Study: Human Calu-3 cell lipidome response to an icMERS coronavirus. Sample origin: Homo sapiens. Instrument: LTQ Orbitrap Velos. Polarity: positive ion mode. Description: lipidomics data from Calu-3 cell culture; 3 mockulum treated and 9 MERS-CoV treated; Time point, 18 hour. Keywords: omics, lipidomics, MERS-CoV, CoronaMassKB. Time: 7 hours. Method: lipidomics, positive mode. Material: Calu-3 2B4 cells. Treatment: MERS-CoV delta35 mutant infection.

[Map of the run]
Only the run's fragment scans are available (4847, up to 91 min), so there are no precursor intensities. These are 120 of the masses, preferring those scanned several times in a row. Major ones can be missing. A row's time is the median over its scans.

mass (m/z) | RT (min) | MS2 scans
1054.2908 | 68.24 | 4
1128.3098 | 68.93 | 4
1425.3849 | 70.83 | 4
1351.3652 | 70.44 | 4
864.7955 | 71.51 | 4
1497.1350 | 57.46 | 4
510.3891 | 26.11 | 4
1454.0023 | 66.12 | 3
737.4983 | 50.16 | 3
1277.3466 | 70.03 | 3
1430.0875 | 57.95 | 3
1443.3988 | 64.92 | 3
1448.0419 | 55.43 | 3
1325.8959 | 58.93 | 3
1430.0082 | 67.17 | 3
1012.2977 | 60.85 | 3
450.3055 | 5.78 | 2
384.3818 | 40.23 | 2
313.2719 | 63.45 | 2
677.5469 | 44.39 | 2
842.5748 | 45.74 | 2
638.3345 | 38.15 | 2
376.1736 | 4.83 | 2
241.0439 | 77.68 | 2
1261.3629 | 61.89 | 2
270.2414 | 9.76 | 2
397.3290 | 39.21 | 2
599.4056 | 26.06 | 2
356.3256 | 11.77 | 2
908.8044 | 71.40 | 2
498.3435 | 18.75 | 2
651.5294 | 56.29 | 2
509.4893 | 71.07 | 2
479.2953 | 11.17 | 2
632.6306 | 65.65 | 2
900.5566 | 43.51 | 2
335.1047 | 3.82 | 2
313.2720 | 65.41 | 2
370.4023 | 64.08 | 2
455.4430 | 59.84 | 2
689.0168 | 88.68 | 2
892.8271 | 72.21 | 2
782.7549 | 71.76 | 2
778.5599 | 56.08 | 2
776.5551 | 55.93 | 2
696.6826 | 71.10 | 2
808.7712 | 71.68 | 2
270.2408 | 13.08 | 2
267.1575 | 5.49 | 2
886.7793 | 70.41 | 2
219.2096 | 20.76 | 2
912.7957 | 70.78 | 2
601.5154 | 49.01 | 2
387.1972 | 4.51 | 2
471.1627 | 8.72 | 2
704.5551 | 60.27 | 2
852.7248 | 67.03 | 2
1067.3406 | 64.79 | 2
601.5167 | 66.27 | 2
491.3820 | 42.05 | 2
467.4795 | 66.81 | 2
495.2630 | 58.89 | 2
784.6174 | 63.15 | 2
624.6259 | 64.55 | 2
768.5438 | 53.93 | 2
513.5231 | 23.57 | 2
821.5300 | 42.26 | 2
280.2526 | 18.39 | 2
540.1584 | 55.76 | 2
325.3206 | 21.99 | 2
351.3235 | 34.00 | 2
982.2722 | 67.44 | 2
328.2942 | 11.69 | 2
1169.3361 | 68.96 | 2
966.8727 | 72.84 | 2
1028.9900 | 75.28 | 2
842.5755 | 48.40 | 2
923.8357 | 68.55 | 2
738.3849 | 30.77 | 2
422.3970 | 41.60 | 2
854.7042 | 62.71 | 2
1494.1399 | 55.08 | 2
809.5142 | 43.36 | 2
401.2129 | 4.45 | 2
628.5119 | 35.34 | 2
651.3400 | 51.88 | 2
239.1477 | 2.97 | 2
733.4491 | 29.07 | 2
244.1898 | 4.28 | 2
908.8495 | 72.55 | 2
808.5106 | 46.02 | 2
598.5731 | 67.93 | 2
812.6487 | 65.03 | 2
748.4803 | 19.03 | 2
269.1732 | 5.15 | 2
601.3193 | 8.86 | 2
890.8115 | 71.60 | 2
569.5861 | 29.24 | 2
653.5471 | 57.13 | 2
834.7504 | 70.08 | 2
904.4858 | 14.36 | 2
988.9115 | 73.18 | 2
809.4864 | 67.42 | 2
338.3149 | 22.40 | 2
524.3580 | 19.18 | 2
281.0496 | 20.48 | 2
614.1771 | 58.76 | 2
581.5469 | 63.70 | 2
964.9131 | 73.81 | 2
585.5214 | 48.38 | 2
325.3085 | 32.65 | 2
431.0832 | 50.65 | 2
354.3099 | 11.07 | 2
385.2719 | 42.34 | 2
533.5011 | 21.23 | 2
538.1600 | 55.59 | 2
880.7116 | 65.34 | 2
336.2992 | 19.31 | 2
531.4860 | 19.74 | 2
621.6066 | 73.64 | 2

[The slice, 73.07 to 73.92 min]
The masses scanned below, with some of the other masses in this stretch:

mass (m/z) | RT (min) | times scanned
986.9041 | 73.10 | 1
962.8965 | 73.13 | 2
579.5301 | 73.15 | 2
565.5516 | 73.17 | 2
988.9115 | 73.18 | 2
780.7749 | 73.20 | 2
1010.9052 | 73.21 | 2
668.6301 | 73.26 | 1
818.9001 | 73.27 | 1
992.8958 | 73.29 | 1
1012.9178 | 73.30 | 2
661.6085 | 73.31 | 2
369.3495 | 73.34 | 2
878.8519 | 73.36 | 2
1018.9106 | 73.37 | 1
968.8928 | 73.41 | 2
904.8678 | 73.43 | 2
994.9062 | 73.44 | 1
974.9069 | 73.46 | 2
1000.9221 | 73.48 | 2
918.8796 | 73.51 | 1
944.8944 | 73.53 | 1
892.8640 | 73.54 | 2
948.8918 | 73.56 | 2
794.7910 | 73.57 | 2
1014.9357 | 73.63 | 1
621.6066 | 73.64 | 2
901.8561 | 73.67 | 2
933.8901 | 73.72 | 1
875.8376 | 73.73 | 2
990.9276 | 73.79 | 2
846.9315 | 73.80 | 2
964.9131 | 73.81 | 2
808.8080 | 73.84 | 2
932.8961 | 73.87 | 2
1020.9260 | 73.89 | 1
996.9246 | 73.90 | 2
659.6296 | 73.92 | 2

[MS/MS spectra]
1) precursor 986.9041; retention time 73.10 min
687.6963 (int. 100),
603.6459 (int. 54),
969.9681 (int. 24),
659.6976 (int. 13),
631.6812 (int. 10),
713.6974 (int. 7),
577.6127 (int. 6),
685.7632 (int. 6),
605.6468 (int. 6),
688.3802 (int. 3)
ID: Best ion formula, uncertain: C63H120NO6+.

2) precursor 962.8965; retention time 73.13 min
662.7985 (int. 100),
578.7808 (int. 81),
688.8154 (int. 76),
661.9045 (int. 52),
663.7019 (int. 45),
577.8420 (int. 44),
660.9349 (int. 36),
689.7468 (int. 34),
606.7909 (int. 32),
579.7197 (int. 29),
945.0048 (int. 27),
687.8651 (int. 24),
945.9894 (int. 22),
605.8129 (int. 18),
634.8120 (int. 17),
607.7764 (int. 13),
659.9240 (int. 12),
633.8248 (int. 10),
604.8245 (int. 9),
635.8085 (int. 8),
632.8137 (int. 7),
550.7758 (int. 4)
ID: Best ion formula, uncertain: C61H118NO6+. The selected precursor is its M+2 isotope peak.

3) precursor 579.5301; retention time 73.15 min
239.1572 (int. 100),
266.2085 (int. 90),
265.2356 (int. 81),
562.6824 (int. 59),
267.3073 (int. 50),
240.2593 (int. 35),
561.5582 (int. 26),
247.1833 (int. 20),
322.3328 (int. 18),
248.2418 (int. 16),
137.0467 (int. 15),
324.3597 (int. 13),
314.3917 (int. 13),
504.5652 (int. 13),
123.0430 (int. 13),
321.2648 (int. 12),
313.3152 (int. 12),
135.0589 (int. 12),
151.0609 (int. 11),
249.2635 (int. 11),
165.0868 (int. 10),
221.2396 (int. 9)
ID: Best ion formula, uncertain: C37H71O4+. This scan alone may not settle the call.

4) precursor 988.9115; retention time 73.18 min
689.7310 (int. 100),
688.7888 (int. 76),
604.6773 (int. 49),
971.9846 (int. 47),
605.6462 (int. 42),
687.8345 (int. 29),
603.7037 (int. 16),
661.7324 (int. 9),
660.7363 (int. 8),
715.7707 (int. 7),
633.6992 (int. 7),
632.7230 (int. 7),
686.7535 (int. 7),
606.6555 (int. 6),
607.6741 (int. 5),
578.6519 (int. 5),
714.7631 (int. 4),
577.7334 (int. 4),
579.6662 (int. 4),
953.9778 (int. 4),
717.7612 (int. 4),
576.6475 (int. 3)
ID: The ion is C63H120NO6+. The selected precursor is its M+2 isotope peak.

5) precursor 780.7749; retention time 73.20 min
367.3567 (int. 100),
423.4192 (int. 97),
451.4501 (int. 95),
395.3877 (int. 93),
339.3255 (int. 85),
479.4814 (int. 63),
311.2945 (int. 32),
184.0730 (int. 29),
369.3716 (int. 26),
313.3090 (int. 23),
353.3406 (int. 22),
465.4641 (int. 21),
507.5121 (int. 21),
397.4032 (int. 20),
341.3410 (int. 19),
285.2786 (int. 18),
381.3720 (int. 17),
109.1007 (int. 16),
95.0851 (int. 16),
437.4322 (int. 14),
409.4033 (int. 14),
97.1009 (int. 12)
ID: Best ion formula, uncertain: C50H102NO4+.
Peaks:
507.5121 = C34H67O2+
479.4814 = C32H63O2+
465.4641 = C31H61O2+
451.4501 = C30H59O2+
423.4192 = C28H55O2+
409.4033 = C27H53O2+
397.4032 = C26H53O2+
395.3877 = C26H51O2+
381.3720 = C25H49O2+
369.3716 = C24H49O2+
367.3567 = C24H47O2+
353.3406 = C23H45O2+
341.3410 = C22H45O2+
339.3255 = C22H43O2+
313.3090 = C20H41O2+
311.2945 = C20H39O2+
285.2786 = C18H37O2+
109.1007 = C8H13+
97.1009 = C7H13+
95.0851 = C7H11+

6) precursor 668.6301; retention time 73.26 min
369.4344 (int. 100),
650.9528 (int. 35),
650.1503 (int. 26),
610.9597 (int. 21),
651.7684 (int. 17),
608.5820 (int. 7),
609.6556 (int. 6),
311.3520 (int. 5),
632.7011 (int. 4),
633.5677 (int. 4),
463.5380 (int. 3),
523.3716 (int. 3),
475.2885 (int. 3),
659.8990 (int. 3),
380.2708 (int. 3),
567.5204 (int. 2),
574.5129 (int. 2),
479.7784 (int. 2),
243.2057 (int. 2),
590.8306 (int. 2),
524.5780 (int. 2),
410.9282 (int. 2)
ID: The ion is C45H82NO2+. This scan alone may not settle the call.

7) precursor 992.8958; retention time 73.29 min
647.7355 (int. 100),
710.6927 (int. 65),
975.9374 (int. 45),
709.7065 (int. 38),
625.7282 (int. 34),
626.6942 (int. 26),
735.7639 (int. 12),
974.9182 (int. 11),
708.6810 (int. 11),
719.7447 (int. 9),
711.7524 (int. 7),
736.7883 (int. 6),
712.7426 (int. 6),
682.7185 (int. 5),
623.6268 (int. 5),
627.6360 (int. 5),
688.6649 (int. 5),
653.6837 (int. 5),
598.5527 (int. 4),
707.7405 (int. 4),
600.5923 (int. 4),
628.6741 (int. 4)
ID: Best ion formula, uncertain: C65H118NO5+. This scan alone may not settle the call.

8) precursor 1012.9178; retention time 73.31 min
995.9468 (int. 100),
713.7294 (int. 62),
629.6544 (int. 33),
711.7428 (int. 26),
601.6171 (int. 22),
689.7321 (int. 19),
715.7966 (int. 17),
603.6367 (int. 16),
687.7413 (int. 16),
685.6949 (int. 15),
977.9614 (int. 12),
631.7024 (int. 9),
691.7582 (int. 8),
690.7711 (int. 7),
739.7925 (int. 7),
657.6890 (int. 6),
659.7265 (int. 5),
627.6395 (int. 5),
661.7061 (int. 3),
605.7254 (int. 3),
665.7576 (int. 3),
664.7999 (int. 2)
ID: Best ion formula, uncertain: C65H122NO6+. This scan alone may not settle the call.

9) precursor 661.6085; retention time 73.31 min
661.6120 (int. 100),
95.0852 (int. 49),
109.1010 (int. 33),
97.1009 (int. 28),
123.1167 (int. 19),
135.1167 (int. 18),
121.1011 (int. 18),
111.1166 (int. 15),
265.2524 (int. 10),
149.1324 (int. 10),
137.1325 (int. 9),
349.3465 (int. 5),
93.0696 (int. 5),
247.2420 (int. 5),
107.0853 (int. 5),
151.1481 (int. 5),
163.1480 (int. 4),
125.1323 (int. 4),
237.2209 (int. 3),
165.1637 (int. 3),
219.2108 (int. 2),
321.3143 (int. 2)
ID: Best ion formula, uncertain: C43H81O4+. Estimated probability 0.56.
Peaks:
661.6120 = C43H81O4+ (precursor)
349.3465 = C24H45O+
321.3143 = C22H41O+
265.2524 = C18H33O+
247.2420 = C18H31+
237.2209 = C16H29O+
219.2108 = C16H27+
165.1637 = C12H21+
163.1480 = C12H19+
151.1481 = C11H19+
149.1324 = C11H17+
137.1325 = C10H17+
135.1167 = C10H15+
125.1323 = C9H17+
123.1167 = C9H15+
121.1011 = C9H13+
111.1166 = C8H15+
109.1010 = C8H13+
107.0853 = C8H11+
97.1009 = C7H13+
95.0852 = C7H11+
93.0696 = C7H9+

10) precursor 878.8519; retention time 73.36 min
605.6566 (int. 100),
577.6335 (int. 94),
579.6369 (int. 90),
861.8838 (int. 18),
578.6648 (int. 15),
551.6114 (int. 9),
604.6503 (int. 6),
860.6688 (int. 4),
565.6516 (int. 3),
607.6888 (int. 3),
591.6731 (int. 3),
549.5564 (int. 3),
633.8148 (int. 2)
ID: Best ion formula, uncertain: C56H112NO5+. This scan alone may not settle the call.

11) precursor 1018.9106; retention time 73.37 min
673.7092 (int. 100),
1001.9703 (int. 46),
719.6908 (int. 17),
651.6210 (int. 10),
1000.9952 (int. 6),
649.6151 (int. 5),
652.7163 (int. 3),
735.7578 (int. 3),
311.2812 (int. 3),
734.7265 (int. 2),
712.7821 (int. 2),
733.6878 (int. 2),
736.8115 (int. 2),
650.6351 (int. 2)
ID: Best ion formula, uncertain: C67H120NO5+. This scan alone may not settle the call. Estimated probability 0.73.
Peaks:
719.6908 = C47H91O4+

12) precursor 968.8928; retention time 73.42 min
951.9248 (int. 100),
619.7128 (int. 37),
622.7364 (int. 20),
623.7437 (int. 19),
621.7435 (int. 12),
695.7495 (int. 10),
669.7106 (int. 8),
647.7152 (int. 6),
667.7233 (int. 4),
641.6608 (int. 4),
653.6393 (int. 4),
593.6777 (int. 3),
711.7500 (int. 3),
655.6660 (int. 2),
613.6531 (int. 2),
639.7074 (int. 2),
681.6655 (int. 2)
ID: Best ion formula, uncertain: C63H118NO5+. This scan alone may not settle the call.

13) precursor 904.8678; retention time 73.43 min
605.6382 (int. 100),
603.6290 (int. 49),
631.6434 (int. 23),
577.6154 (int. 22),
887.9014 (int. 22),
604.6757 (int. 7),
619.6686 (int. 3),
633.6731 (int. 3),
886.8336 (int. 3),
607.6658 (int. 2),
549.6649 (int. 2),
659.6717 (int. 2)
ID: Best ion formula, uncertain: C58H114NO5+. This scan alone may not settle the call.

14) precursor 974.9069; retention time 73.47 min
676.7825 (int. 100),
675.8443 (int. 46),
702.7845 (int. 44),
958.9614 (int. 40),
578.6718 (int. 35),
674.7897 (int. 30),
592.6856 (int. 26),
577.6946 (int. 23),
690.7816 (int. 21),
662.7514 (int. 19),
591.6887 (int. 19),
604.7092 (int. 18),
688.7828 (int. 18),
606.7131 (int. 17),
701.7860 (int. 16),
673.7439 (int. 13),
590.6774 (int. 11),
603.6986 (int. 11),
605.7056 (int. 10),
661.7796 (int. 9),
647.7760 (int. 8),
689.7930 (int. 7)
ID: Best ion formula, uncertain: C62H120NO6+.

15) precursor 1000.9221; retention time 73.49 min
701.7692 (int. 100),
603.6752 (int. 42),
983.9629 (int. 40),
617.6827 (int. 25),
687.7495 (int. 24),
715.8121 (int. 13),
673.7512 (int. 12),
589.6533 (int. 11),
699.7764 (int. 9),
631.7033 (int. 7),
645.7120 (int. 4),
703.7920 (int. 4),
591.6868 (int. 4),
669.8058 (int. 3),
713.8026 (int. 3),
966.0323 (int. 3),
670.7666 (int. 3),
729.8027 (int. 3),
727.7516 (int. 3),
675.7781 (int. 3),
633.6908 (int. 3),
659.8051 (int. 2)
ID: Best ion formula, uncertain: C64H122NO6+.

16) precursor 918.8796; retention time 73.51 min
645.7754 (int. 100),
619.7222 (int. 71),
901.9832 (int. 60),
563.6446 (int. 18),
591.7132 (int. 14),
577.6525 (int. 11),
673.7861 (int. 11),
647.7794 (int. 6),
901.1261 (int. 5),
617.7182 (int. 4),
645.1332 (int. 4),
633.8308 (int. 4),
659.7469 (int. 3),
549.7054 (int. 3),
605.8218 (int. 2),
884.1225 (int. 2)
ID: Best ion formula, uncertain: C59H116NO5+. This scan alone may not settle the call.

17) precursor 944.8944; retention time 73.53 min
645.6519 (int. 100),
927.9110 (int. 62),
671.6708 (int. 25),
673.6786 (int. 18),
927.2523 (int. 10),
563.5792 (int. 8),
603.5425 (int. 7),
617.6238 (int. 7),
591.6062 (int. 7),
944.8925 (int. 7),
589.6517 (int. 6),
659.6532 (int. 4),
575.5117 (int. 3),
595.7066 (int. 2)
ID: Best ion formula, uncertain: C61H118NO5+. This scan alone may not settle the call. Estimated probability 0.72.
Peaks:
944.8925 = C61H118NO5+ (precursor)
671.6708 = C46H87O2+
645.6519 = C44H85O2+
617.6238 = C42H81O2+
591.6062 = C40H79O2+

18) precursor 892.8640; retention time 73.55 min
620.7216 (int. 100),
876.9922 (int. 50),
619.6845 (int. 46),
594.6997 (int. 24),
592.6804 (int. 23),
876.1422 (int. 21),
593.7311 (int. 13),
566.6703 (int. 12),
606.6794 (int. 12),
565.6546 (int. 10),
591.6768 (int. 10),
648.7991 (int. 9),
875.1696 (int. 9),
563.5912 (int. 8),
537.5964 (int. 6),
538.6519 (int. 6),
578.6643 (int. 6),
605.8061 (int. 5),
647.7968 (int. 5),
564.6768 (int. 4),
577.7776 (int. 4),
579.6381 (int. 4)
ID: Best ion formula, uncertain: C57H114NO5+. This scan alone may not settle the call.

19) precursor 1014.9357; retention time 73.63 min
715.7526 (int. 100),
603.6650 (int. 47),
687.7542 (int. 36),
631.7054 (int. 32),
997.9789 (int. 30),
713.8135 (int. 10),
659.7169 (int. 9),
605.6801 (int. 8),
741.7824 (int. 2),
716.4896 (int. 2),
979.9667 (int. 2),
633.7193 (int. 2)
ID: The ion is C65H124NO6+. Estimated probability 0.97. Class: Glycerolipids. This scan alone may not settle the call.

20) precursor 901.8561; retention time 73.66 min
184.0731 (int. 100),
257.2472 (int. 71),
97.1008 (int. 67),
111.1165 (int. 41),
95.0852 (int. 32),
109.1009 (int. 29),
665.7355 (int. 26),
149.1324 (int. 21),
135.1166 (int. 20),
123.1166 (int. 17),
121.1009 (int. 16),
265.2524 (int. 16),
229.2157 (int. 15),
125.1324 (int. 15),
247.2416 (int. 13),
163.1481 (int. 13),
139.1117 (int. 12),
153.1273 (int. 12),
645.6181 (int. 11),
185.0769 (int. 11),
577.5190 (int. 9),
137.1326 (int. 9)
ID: Low-mass fragments fit 163.1481 C12H19+, 153.1273 C10H17O+, 149.1324 C11H17+, 139.1117 C9H15O+, 137.1326 C10H17+, 135.1166 C10H15+, 125.1324 C9H17+, 123.1166 C9H15+, 121.1009 C9H13+, 111.1165 C8H15+, 109.1009 C8H13+, 97.1008 C7H13+, 95.0852 C7H11+.

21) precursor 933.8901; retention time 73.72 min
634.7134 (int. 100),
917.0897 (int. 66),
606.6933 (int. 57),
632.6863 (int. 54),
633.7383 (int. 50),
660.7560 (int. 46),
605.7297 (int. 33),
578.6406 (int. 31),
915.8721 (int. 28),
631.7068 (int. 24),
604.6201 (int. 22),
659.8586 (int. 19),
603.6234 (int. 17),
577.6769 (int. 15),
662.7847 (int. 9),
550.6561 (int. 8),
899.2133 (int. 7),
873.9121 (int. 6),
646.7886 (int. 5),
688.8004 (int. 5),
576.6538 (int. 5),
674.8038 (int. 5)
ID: Best ion formula, uncertain: C59H117N2O5+. This scan alone may not settle the call.

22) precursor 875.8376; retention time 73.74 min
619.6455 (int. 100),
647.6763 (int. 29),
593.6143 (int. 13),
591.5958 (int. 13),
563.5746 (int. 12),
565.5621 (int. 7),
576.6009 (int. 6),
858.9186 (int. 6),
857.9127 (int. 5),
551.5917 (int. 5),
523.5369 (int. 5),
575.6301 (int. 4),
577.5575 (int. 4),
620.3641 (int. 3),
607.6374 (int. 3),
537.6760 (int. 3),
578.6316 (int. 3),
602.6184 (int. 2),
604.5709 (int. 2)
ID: The ion is C57H111O5+. This scan alone may not settle the call. Much of the strong signal is not assigned to this ion.

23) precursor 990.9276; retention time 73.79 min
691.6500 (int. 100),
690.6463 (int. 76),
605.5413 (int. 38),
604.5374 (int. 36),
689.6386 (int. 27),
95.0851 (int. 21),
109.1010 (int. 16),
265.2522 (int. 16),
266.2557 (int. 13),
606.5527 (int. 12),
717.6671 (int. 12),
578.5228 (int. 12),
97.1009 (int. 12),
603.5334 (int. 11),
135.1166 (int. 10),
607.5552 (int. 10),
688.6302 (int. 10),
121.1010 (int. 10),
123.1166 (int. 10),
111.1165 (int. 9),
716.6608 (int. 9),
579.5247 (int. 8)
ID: Best ion formula, uncertain: C63H122NO6+. The selected precursor is its M+2 isotope peak.

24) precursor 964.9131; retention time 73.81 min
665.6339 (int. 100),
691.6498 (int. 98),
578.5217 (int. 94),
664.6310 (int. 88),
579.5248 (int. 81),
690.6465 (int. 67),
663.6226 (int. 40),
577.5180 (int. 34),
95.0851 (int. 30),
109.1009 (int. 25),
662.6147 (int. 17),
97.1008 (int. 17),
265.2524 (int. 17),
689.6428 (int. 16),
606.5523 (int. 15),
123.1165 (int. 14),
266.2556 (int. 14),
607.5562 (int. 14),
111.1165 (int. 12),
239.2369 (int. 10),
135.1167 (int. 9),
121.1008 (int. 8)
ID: Low-mass fragments fit 135.1167 C10H15+, 123.1165 C9H15+, 121.1008 C9H13+, 111.1165 C8H15+, 109.1009 C8H13+, 97.1008 C7H13+, 95.0851 C7H11+.

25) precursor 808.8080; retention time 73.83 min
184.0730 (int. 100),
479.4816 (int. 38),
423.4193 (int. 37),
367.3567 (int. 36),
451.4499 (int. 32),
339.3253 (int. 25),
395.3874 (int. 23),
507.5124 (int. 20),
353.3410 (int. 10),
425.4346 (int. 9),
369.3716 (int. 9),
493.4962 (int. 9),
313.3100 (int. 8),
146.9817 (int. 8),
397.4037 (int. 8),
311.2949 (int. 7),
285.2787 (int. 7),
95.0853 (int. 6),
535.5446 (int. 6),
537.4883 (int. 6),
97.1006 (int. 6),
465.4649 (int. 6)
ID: Low-mass fragments fit 97.1006 C7H13+, 95.0853 C7H11+.

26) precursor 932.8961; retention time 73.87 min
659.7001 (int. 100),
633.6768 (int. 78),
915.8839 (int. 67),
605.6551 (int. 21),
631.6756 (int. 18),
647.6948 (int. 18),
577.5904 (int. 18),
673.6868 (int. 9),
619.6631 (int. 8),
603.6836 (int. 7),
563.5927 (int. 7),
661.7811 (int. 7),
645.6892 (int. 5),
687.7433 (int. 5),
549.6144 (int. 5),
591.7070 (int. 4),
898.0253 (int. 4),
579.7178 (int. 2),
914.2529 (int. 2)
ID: Best ion formula, uncertain: C60H118NO5+. This scan alone may not settle the call.

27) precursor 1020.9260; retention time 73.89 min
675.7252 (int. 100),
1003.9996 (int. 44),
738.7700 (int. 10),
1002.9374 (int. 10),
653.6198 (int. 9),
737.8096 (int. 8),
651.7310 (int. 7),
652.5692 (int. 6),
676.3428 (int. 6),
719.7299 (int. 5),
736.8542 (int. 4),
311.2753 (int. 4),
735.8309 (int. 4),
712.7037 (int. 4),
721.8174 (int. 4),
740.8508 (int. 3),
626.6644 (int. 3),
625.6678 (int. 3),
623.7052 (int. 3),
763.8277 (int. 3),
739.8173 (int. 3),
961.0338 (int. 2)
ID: Best ion formula, uncertain: C67H122NO5+. This scan alone may not settle the call. Estimated probability 0.72.
Peaks:
738.7700 = C48H100NO3+
653.6198 = C45H81O2+

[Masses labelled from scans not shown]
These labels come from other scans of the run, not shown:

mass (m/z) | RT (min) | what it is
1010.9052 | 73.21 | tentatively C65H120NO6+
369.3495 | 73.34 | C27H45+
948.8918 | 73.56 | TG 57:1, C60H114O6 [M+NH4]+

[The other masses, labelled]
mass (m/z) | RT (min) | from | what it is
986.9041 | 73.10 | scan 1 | tentatively C63H120NO6+
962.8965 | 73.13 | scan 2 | perhaps an isotope peak of C61H118NO6+
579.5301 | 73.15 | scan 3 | tentatively C37H71O4+
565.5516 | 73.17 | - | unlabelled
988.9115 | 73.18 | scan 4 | perhaps an isotope peak of C63H120NO6+
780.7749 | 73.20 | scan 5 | tentatively C50H102NO4+
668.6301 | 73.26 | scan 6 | probably C45H82NO2+
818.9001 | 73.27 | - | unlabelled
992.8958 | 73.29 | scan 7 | tentatively C65H118NO5+
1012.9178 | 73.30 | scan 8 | tentatively C65H122NO6+
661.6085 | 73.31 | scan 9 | tentatively C43H81O4+
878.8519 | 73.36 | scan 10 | tentatively C56H112NO5+
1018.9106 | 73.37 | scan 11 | tentatively C67H120NO5+
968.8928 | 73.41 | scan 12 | tentatively C63H118NO5+
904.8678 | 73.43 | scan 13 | tentatively C58H114NO5+
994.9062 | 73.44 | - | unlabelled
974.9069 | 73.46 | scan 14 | tentatively C62H120NO6+
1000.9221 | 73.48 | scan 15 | tentatively C64H122NO6+
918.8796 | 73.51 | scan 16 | tentatively C59H116NO5+
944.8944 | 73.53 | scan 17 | tentatively C61H118NO5+
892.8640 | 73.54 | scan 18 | tentatively C57H114NO5+
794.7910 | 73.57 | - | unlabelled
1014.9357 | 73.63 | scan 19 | probably C65H124NO6+
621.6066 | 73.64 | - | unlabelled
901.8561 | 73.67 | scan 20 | unlabelled
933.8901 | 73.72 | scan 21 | tentatively C59H117N2O5+
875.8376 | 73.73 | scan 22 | probably C57H111O5+ (the spectrum may be mixed)
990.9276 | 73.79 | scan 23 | perhaps an isotope peak of C63H122NO6+
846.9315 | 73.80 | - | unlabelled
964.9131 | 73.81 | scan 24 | unlabelled
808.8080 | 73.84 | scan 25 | unlabelled
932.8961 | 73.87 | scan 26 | tentatively C60H118NO5+
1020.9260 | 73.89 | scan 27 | tentatively C67H122NO5+
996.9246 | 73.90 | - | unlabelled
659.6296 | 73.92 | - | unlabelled